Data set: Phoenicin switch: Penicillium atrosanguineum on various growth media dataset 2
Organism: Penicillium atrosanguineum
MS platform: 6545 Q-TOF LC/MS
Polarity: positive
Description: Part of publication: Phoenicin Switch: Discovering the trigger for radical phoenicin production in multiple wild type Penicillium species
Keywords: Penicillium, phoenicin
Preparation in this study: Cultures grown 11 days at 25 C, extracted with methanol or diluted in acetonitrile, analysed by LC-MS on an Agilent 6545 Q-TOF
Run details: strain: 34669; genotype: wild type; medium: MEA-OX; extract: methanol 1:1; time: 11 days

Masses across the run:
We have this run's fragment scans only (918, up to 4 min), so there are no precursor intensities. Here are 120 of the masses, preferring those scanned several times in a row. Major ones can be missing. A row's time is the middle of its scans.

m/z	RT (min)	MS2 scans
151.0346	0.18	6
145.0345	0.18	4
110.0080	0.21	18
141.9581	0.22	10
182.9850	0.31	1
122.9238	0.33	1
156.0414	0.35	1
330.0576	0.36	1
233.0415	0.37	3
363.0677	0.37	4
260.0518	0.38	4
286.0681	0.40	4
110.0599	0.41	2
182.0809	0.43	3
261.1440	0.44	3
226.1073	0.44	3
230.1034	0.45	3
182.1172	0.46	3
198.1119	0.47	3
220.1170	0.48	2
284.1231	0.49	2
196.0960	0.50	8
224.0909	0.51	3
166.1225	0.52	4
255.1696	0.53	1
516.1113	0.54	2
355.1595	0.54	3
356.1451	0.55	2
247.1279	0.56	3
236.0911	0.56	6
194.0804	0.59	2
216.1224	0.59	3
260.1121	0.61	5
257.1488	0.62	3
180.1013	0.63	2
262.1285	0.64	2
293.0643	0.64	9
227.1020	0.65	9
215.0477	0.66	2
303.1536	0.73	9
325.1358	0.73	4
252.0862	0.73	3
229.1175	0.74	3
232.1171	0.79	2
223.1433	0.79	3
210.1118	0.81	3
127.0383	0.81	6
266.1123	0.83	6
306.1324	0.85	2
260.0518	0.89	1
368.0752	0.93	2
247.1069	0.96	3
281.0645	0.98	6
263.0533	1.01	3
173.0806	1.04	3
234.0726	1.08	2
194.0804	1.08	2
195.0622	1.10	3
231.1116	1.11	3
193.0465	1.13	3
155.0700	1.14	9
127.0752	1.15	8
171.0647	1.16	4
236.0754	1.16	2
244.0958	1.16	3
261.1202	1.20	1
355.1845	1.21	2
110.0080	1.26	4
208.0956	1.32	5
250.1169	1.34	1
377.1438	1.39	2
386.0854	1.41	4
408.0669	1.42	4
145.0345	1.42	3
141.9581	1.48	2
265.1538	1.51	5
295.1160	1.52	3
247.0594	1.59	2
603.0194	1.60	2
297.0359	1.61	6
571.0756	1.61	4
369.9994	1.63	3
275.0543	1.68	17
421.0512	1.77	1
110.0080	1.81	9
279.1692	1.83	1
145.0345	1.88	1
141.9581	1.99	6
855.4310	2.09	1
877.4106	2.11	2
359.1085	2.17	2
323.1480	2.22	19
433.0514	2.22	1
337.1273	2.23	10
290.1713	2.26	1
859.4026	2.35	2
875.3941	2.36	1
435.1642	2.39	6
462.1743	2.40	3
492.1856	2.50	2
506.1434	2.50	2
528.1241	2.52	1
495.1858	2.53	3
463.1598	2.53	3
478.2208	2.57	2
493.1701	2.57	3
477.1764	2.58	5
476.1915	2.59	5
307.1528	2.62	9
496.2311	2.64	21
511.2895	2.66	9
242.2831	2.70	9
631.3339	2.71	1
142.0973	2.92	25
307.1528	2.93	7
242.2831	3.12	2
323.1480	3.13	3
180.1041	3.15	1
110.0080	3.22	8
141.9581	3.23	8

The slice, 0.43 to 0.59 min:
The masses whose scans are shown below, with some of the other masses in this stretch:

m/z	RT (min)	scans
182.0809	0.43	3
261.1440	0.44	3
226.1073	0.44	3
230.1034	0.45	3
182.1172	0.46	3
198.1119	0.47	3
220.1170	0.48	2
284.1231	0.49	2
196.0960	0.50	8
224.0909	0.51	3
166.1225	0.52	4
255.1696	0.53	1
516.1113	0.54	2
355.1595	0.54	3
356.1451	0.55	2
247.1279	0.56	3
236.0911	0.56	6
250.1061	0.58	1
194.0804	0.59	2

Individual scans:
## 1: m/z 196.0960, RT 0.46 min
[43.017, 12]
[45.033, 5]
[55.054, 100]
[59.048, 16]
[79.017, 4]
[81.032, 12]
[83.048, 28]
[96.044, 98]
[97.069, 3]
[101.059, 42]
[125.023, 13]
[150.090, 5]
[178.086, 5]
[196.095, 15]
The ion is C10H14NO3+.
Structure candidates for C10H13NO3 [M+H]+, most likely first:
  5-(4-oxo-1-pyridinyl)pentanoic acid, O=C(O)CCCCn1ccc(=O)cc1, p=14%
  O=C([O-])CCCC[n+]1cccc(O)c1 (in silico), p=3%
  other, p=83%
Assigned peaks:
  43.017 = C2H3O+
  45.033 = C2H5O+
  55.054 = C4H7+
  59.048 = C3H7O+
  81.032 = C5H5O+
  83.048 = C5H7O+
  96.044 = C5H6NO+
  101.059 = C5H9O2+ (loss of C5H5NO)
  125.023 = C6H5O3+ (loss of C4H9N)
  150.090 = C9H12NO+ (loss of CH2O2)
  178.086 = C10H12NO2+ (loss of H2O)
  196.095 = precursor

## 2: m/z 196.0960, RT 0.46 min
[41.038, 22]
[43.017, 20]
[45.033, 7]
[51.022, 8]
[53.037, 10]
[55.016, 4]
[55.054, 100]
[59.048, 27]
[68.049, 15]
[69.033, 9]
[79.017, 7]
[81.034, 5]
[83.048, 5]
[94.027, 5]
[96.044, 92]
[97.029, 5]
C10H14NO3+; most likely C10H13NO3 as [M+H]+. No structure assigned.
Assigned peaks:
  41.038 = C3H5+
  43.017 = C2H3O+
  45.033 = C2H5O+
  51.022 = C4H3+
  53.037 = C4H5+
  55.054 = C4H7+
  59.048 = C3H7O+
  68.049 = C4H6N+
  69.033 = C4H5O+
  79.017 = C5H3O+
  81.034 = C5H5O+
  83.048 = C5H7O+
  94.027 = C5H4NO+
  96.044 = C5H6NO+
  97.029 = C5H5O2+ (loss of C5H9NO)

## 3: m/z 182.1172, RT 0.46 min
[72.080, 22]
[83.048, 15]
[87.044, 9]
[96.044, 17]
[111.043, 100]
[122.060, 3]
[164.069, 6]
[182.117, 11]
C10H16NO2+; most likely C10H15NO2 as [M+H]+. No structure assigned.
Structure candidates for C10H15NO2 [M+H]+, most likely first:
  5-(1-Pyrrolidinylmethyl)-2-furanmethanol, OCc1ccc(CN2CCCC2)o1, p=18%
  [5-[(but-3-enylamino)methyl]furan-2-yl]methanol, C=CCCNCc1ccc(CO)o1, p=14%
  other, p=68%
Assigned peaks:
  72.080 = C4H10N+
  83.048 = C5H7O+ (loss of C5H9NO)
  87.044 = C4H7O2+ (loss of C6H9N)
  96.044 = C5H6NO+ (loss of C5H10O)
  111.043 = C6H7O2+ (loss of C4H9N)
  182.117 = precursor

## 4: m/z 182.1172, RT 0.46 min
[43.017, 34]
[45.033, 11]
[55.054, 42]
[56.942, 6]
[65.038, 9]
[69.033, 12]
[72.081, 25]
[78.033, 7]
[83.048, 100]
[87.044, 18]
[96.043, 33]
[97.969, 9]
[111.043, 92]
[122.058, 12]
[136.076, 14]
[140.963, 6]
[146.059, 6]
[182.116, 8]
The ion is C10H16NO2+.
Assigned peaks:
  43.017 = C2H3O+
  45.033 = C2H5O+
  55.054 = C4H7+
  65.038 = C5H5+
  69.033 = C4H5O+
  72.081 = C4H10N+
  78.033 = C5H4N+
  83.048 = C5H7O+ (loss of C5H9NO)
  87.044 = C4H7O2+ (loss of C6H9N)
  96.043 = C5H6NO+ (loss of C5H10O)
  111.043 = C6H7O2+ (loss of C4H9N)
  136.076 = C8H10NO+ (loss of C2H6O)
  182.116 = precursor

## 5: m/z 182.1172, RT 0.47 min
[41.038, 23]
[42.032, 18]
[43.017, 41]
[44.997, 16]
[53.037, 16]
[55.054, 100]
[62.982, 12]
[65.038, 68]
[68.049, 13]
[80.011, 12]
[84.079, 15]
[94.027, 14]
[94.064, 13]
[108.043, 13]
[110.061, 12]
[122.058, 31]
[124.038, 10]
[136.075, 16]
C10H16NO2+; most likely C10H15NO2 as [M+H]+. No structure assigned.
Structure candidates for C10H15NO2 [M+H]+, most likely first:
  5-(1-Pyrrolidinylmethyl)-2-furanmethanol, OCc1ccc(CN2CCCC2)o1, p=39%
  other, p=61%
Assigned peaks:
  41.038 = C3H5+
  42.032 = C2H4N+
  43.017 = C2H3O+
  44.997 = CHO2+
  53.037 = C4H5+
  55.054 = C4H7+
  65.038 = C5H5+
  68.049 = C4H6N+
  80.011 = C4H2NO+
  84.079 = C5H10N+ (loss of C5H6O2)
  94.027 = C5H4NO+ (loss of C5H12O)
  94.064 = C6H8N+ (loss of C4H8O2)
  108.043 = C6H6NO+ (loss of C4H10O)
  110.061 = C6H8NO+ (loss of C4H8O)
  122.058 = C7H8NO+ (loss of C3H8O)
  124.038 = C6H6NO2+ (loss of C4H10)
  136.075 = C8H10NO+ (loss of C2H6O)

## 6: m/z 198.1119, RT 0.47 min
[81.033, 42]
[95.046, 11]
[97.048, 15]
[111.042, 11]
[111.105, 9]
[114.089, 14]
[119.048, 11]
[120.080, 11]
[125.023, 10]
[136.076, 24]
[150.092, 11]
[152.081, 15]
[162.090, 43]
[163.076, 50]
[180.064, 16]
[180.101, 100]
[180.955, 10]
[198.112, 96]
C10H16NO3+; most likely C10H15NO3 as [M+H]+. No structure assigned.
Assigned peaks:
  81.033 = C5H5O+
  111.042 = C6H7O2+ (loss of C4H9NO)
  114.089 = C6H12NO+ (loss of C4H4O2)
  119.048 = C8H7O+
  120.080 = C8H10N+ (loss of C2H6O3)
  125.023 = C6H5O3+ (loss of C4H11N)
  136.076 = C8H10NO+ (loss of C2H6O2)
  150.092 = C9H12NO+ (loss of CH4O2)
  162.090 = C10H12NO+ (loss of 2 H2O)
  163.076 = C10H11O2+ (loss of H2O + NH3)
  180.101 = C10H14NO2+ (loss of H2O)
  198.112 = precursor

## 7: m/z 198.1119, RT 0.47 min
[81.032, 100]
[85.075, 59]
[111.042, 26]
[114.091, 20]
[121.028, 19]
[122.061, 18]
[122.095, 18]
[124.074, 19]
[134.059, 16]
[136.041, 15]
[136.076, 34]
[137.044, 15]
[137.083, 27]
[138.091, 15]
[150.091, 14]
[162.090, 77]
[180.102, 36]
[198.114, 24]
C10H16NO3+; most likely C10H15NO3 as [M+H]+. No structure assigned.
Assigned peaks:
  81.032 = C5H5O+
  111.042 = C6H7O2+ (loss of C4H9NO)
  114.091 = C6H12NO+ (loss of C4H4O2)
  121.028 = C7H5O2+
  122.061 = C7H8NO+ (loss of C3H8O2)
  122.095 = C8H12N+ (loss of C2H4O3)
  124.074 = C7H10NO+ (loss of C3H6O2)
  134.059 = C8H8NO+
  136.041 = C7H6NO2+
  136.076 = C8H10NO+ (loss of C2H6O2)
  138.091 = C8H12NO+ (loss of C2H4O2)
  150.091 = C9H12NO+ (loss of CH4O2)
  162.090 = C10H12NO+ (loss of 2 H2O)
  180.102 = C10H14NO2+ (loss of H2O)

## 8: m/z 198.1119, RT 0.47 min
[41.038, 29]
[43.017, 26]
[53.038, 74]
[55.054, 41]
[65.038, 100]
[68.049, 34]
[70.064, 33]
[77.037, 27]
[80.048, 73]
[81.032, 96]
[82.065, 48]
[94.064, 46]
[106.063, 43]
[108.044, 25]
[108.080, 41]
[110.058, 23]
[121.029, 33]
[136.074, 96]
C10H16NO3+; most likely C10H15NO3 as [M+H]+. No structure assigned.
Assigned peaks:
  41.038 = C3H5+
  43.017 = C2H3O+
  53.038 = C4H5+
  55.054 = C4H7+
  65.038 = C5H5+
  68.049 = C4H6N+
  70.064 = C4H8N+
  77.037 = C6H5+
  80.048 = C5H6N+
  81.032 = C5H5O+
  82.065 = C5H8N+
  94.064 = C6H8N+
  106.063 = C7H8N+ (loss of C3H8O3)
  108.044 = C6H6NO+ (loss of C4H10O2)
  108.080 = C7H10N+ (loss of C3H6O3)
  121.029 = C7H5O2+
  136.074 = C8H10NO+ (loss of C2H6O2)

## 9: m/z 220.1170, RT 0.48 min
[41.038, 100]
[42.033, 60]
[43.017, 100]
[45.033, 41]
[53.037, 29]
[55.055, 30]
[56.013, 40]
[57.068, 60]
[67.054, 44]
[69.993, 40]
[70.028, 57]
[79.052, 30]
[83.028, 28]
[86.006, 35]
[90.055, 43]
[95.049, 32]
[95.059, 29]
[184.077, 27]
Tentative: pantothenic acid (C9H17NO5, [M+H]+), CC(C)(CO)C(O)C(=O)NCCC(=O)O, or a close isomer. (Organooxygen compounds).
Assigned peaks:
  41.038 = C3H5+
  42.033 = C2H4N+
  43.017 = C2H3O+
  45.033 = C2H5O+
  55.055 = C4H7+
  56.013 = C2H2NO+
  57.068 = C4H9+
  67.054 = C5H7+
  70.028 = C3H4NO+
  79.052 = C6H7+
  95.049 = C6H7O+

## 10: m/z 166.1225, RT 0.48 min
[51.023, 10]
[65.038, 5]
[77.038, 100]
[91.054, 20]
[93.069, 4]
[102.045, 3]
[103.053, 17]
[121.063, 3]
The ion is C10H16NO+. Class: Benzene and substituted derivatives.
Assigned peaks:
  51.023 = C4H3+
  65.038 = C5H5+
  77.038 = C6H5+ (loss of C4H11NO)
  91.054 = C7H7+ (loss of C3H9NO)
  103.053 = C8H7+

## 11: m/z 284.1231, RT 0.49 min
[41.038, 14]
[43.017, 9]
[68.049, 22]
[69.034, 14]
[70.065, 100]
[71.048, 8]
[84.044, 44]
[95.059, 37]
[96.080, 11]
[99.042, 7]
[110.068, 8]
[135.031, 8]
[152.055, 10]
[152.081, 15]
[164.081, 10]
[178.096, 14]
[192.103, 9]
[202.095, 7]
Ion formula probably C12H18N3O5+. A better scan would help confirm this.
Structure candidates for C12H17N3O5 [M+H]+, most likely first:
  Cyclopetide 2, O=C(O)CCC1N=C(O)C2CCCN2C(=O)CN=C1O, p=14%
  other, p=86%
Assigned peaks:
  41.038 = C3H5+
  43.017 = C2H3O+
  68.049 = C4H6N+
  69.034 = C4H5O+
  70.065 = C4H8N+
  71.048 = C4H7O+
  84.044 = C4H6NO+
  95.059 = C5H7N2+
  96.080 = C6H10N+
  152.055 = C4H10NO5+
  152.081 = C7H10N3O+
  164.081 = C8H10N3O+
  178.096 = C9H12N3O+
  192.103 = C11H14NO2+ (loss of CH4N2O3)
  202.095 = C11H12N3O+

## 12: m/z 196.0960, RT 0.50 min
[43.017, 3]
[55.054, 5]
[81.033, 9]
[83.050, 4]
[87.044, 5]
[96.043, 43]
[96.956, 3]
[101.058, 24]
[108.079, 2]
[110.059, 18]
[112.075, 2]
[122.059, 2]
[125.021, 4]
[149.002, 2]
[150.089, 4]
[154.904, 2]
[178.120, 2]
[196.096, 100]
The ion is C10H14NO3+.
Structure candidates for C10H13NO3 [M+H]+, most likely first:
  5-(4-oxo-1-pyridinyl)pentanoic acid, O=C(O)CCCCn1ccc(=O)cc1, p=13%
  O=C([O-])CCCC[n+]1cccc(O)c1 (in silico), p=3%
  other, p=84%
Assigned peaks:
  43.017 = C2H3O+
  55.054 = C4H7+
  81.033 = C5H5O+
  83.050 = C5H7O+
  87.044 = C4H7O2+
  96.043 = C5H6NO+
  101.058 = C5H9O2+ (loss of C5H5NO)
  108.079 = C7H10N+ (loss of C3H4O3)
  110.059 = C6H8NO+ (loss of C4H6O2)
  122.059 = C7H8NO+ (loss of C3H6O2)
  125.021 = C6H5O3+ (loss of C4H9N)
  196.096 = precursor

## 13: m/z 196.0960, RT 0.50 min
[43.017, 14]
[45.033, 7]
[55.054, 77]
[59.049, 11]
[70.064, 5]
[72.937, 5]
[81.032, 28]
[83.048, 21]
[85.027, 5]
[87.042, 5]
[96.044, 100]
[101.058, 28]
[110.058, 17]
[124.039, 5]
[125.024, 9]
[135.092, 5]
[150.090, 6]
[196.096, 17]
The ion is C10H14NO3+.
Structure candidates for C10H13NO3 [M+H]+, most likely first:
  5-(4-oxo-1-pyridinyl)pentanoic acid, O=C(O)CCCCn1ccc(=O)cc1, p=13%
  O=C([O-])CCCC[n+]1cccc(O)c1 (in silico), p=3%
  other, p=84%
Assigned peaks:
  43.017 = C2H3O+
  45.033 = C2H5O+
  55.054 = C4H7+
  59.049 = C3H7O+
  70.064 = C4H8N+
  81.032 = C5H5O+
  83.048 = C5H7O+
  85.027 = C4H5O2+
  87.042 = C4H7O2+
  96.044 = C5H6NO+
  101.058 = C5H9O2+ (loss of C5H5NO)
  110.058 = C6H8NO+ (loss of C4H6O2)
  124.039 = C6H6NO2+ (loss of C4H8O)
  125.024 = C6H5O3+ (loss of C4H9N)
  150.090 = C9H12NO+ (loss of CH2O2)
  196.096 = precursor

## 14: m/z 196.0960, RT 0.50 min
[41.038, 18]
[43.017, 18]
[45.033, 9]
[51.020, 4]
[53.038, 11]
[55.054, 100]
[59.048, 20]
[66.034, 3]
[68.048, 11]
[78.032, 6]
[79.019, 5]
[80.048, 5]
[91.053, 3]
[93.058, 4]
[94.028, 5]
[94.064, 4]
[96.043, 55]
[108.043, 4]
C10H14NO3+; most likely C10H13NO3 as [M+H]+. No structure assigned.
Assigned peaks:
  41.038 = C3H5+
  43.017 = C2H3O+
  45.033 = C2H5O+
  53.038 = C4H5+
  55.054 = C4H7+
  59.048 = C3H7O+
  68.048 = C4H6N+
  78.032 = C5H4N+
  79.019 = C5H3O+
  80.048 = C5H6N+
  94.028 = C5H4NO+
  94.064 = C6H8N+
  96.043 = C5H6NO+
  108.043 = C6H6NO+ (loss of C4H8O2)

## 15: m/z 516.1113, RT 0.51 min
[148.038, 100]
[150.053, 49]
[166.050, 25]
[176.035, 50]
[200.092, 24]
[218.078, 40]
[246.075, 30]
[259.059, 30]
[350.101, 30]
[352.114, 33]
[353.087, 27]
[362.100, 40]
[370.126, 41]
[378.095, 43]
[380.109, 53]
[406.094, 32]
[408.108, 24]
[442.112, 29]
Precursor loses C2H2O3 to 442.112. Tentative formulas, best first: C24H22NO12+, score 0.22.

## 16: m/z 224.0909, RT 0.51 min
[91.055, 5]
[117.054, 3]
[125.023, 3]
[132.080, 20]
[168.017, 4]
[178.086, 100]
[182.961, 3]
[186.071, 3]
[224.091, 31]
[M+H]+ of C11H13NO4; best candidate, uncertain: 2-(carboxymethylamino)-3-phenylpropanoic acid, O=C(O)CNC(Cc1ccccc1)C(=O)O. Class: Carboxylic acids and derivatives.
Structure candidates for C11H13NO4 [M+H]+, most likely first:
  2-(carboxymethylamino)-3-phenylpropanoic acid, O=C(O)CNC(Cc1ccccc1)C(=O)O, p=50%
  other, p=50%
Assigned peaks:
  91.055 = C7H7+
  132.080 = C9H10N+ (loss of C2H4O4)
  178.086 = C10H12NO2+ (loss of CH2O2)
  224.091 = precursor

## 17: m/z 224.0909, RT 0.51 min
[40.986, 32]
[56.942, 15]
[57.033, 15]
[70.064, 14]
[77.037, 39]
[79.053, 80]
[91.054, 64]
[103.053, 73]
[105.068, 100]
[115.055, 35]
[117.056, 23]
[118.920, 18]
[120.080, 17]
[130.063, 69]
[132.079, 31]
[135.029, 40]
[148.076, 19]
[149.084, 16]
C11H14NO4+; most likely C11H13NO4 as [M+H]+. No structure assigned.
Assigned peaks:
  57.033 = C3H5O+
  70.064 = C4H8N+
  77.037 = C6H5+
  79.053 = C6H7+
  91.054 = C7H7+
  103.053 = C8H7+
  105.068 = C8H9+
  115.055 = C9H7+
  117.056 = C5H9O3+
  120.080 = C8H10N+
  130.063 = C9H8N+ (loss of C2H6O4)
  132.079 = C9H10N+ (loss of C2H4O4)
  148.076 = C9H10NO+ (loss of C2H4O3)

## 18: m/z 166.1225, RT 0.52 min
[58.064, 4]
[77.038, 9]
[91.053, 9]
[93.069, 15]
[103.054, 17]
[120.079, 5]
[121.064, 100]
The ion is C10H16NO+.
Assigned peaks:
  77.038 = C6H5+ (loss of C4H11NO)
  91.053 = C7H7+ (loss of C3H9NO)
  93.069 = C7H9+ (loss of C3H7NO)
  103.054 = C8H7+
  120.079 = C8H10N+ (loss of C2H6O)
  121.064 = C8H9O+ (loss of C2H7N)

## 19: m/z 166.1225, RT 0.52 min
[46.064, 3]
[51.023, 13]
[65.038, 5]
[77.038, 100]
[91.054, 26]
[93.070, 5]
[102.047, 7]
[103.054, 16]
The ion is C10H16NO+. Class: Benzene and substituted derivatives.
Assigned peaks:
  51.023 = C4H3+
  65.038 = C5H5+
  77.038 = C6H5+ (loss of C4H11NO)
  91.054 = C7H7+ (loss of C3H9NO)
  93.070 = C7H9+ (loss of C3H7NO)
  103.054 = C8H7+

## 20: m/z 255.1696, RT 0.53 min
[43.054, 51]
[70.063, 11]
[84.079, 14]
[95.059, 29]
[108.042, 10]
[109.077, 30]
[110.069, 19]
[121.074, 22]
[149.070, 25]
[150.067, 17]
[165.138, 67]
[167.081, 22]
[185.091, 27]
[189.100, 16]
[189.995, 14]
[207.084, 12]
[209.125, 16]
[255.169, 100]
Tentative formulas, best first: C13H23N2O3+, score 0.82. The first would be C13H22N2O3 as [M+H]+. Under C13H23N2O3+: assigned product ions: 189.100 C11H13N2O+, 185.091 C8H13N2O3+, 167.081 C8H11N2O2+, 165.138 C10H17N2+, 109.077 C6H9N2+, 95.059 C5H7N2+, 70.063 C4H8N+, 43.054 C3H7+.

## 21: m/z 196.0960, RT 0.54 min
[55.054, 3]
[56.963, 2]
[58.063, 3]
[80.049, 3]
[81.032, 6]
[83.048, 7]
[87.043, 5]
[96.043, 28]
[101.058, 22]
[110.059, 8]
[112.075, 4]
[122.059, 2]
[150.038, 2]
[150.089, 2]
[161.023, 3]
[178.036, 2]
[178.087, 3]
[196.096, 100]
The ion is C10H14NO3+.
Structure candidates for C10H13NO3 [M+H]+, most likely first:
  5-(4-oxo-1-pyridinyl)pentanoic acid, O=C(O)CCCCn1ccc(=O)cc1, p=13%
  O=C([O-])CCCC[n+]1cccc(O)c1 (in silico), p=3%
  other, p=84%
Assigned peaks:
  55.054 = C4H7+
  80.049 = C5H6N+
  81.032 = C5H5O+
  83.048 = C5H7O+
  87.043 = C4H7O2+
  96.043 = C5H6NO+
  101.058 = C5H9O2+ (loss of C5H5NO)
  110.059 = C6H8NO+ (loss of C4H6O2)
  112.075 = C6H10NO+ (loss of C4H4O2)
  122.059 = C7H8NO+ (loss of C3H6O2)
  150.089 = C9H12NO+ (loss of CH2O2)
  178.087 = C10H12NO2+ (loss of H2O)
  196.096 = precursor

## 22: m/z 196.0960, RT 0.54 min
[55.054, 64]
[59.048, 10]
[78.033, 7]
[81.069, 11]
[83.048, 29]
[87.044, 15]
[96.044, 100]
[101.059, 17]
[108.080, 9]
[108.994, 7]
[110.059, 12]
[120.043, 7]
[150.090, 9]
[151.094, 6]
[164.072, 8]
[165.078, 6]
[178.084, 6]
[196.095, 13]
The ion is C10H14NO3+.
Structure candidates for C10H13NO3 [M+H]+, most likely first:
  5-(4-oxo-1-pyridinyl)pentanoic acid, O=C(O)CCCCn1ccc(=O)cc1, p=13%
  O=C([O-])CCCC[n+]1cccc(O)c1 (in silico), p=3%
  other, p=84%
Assigned peaks:
  55.054 = C4H7+
  59.048 = C3H7O+
  78.033 = C5H4N+
  81.069 = C6H9+
  83.048 = C5H7O+
  87.044 = C4H7O2+
  96.044 = C5H6NO+
  101.059 = C5H9O2+ (loss of C5H5NO)
  108.080 = C7H10N+ (loss of C3H4O3)
  110.059 = C6H8NO+ (loss of C4H6O2)
  120.043 = C7H6NO+ (loss of C3H8O2)
  150.090 = C9H12NO+ (loss of CH2O2)
  164.072 = C9H10NO2+ (loss of CH4O)
  178.084 = C10H12NO2+ (loss of H2O)
  196.095 = precursor

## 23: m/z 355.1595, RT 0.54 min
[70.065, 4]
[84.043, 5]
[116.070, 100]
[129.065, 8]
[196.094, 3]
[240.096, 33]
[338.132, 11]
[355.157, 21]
C15H23N4O6+; most likely C15H22N4O6 as [M+H]+. No structure assigned.
Structure candidates for C15H22N4O6 [M+H]+, most likely first:
  NC(=O)CCC(NC(=O)C1CCC(=O)N1)C(=O)N1CCCC1C(=O)O (in silico), p=22%
  other, p=78%
Assigned peaks:
  70.065 = C4H8N+
  116.070 = C5H10NO2+
  129.065 = C5H9N2O2+
  240.096 = C10H14N3O4+
  338.132 = C15H20N3O6+ (loss of NH3)
  355.157 = precursor

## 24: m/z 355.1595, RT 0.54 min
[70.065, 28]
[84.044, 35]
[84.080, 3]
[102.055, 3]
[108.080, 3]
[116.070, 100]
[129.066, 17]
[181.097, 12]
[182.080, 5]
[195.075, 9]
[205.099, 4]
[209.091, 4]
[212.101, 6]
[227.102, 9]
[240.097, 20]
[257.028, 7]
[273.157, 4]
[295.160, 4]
C15H23N4O6+; most likely C15H22N4O6 as [M+H]+. No structure assigned. Class: Polypeptides.
Structure candidates for C15H22N4O6 [M+H]+, most likely first:
  NC(=O)CCC(NC(=O)C1CCC(=O)N1)C(=O)N1CCCC1C(=O)O (in silico), p=22%
  other, p=78%
Assigned peaks:
  70.065 = C4H8N+
  84.044 = C4H6NO+
  116.070 = C5H10NO2+
  129.066 = C5H9N2O2+
  181.097 = C9H13N2O2+
  182.080 = C9H12NO3+
  195.075 = C9H11N2O3+
  212.101 = C9H14N3O3+
  227.102 = C10H15N2O4+
  240.097 = C10H14N3O4+

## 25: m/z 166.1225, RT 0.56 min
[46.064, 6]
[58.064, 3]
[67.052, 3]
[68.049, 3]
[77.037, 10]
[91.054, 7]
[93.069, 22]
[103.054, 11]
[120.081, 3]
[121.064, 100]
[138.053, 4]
The ion is C10H16NO+.
Assigned peaks:
  46.064 = C2H8N+
  77.037 = C6H5+ (loss of C4H11NO)
  91.054 = C7H7+ (loss of C3H9NO)
  93.069 = C7H9+ (loss of C3H7NO)
  103.054 = C8H7+
  121.064 = C8H9O+ (loss of C2H7N)

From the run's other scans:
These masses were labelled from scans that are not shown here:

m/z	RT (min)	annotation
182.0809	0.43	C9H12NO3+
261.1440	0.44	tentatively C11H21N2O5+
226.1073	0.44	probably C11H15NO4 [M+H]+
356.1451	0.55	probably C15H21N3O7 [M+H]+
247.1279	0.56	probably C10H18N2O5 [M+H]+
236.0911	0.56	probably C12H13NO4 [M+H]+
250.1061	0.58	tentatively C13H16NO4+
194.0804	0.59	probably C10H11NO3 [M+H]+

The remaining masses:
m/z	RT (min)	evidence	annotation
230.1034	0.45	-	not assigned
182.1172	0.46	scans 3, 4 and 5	probably C10H15NO2 [M+H]+
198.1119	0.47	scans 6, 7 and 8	probably C10H15NO3 [M+H]+
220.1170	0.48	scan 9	tentatively pantothenic acid or an isomer, C9H17NO5 [M+H]+
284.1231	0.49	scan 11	tentatively C12H18N3O5+
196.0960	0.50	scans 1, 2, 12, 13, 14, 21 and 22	probably C10H13NO3 [M+H]+
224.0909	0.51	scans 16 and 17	tentatively 2-(carboxymethylamino)-3-phenylpropanoic acid, C11H13NO4 [M+H]+
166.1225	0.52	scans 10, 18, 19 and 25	C10H16NO+
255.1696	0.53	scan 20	not assigned
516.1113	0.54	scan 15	not assigned
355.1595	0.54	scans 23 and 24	probably C15H22N4O6 [M+H]+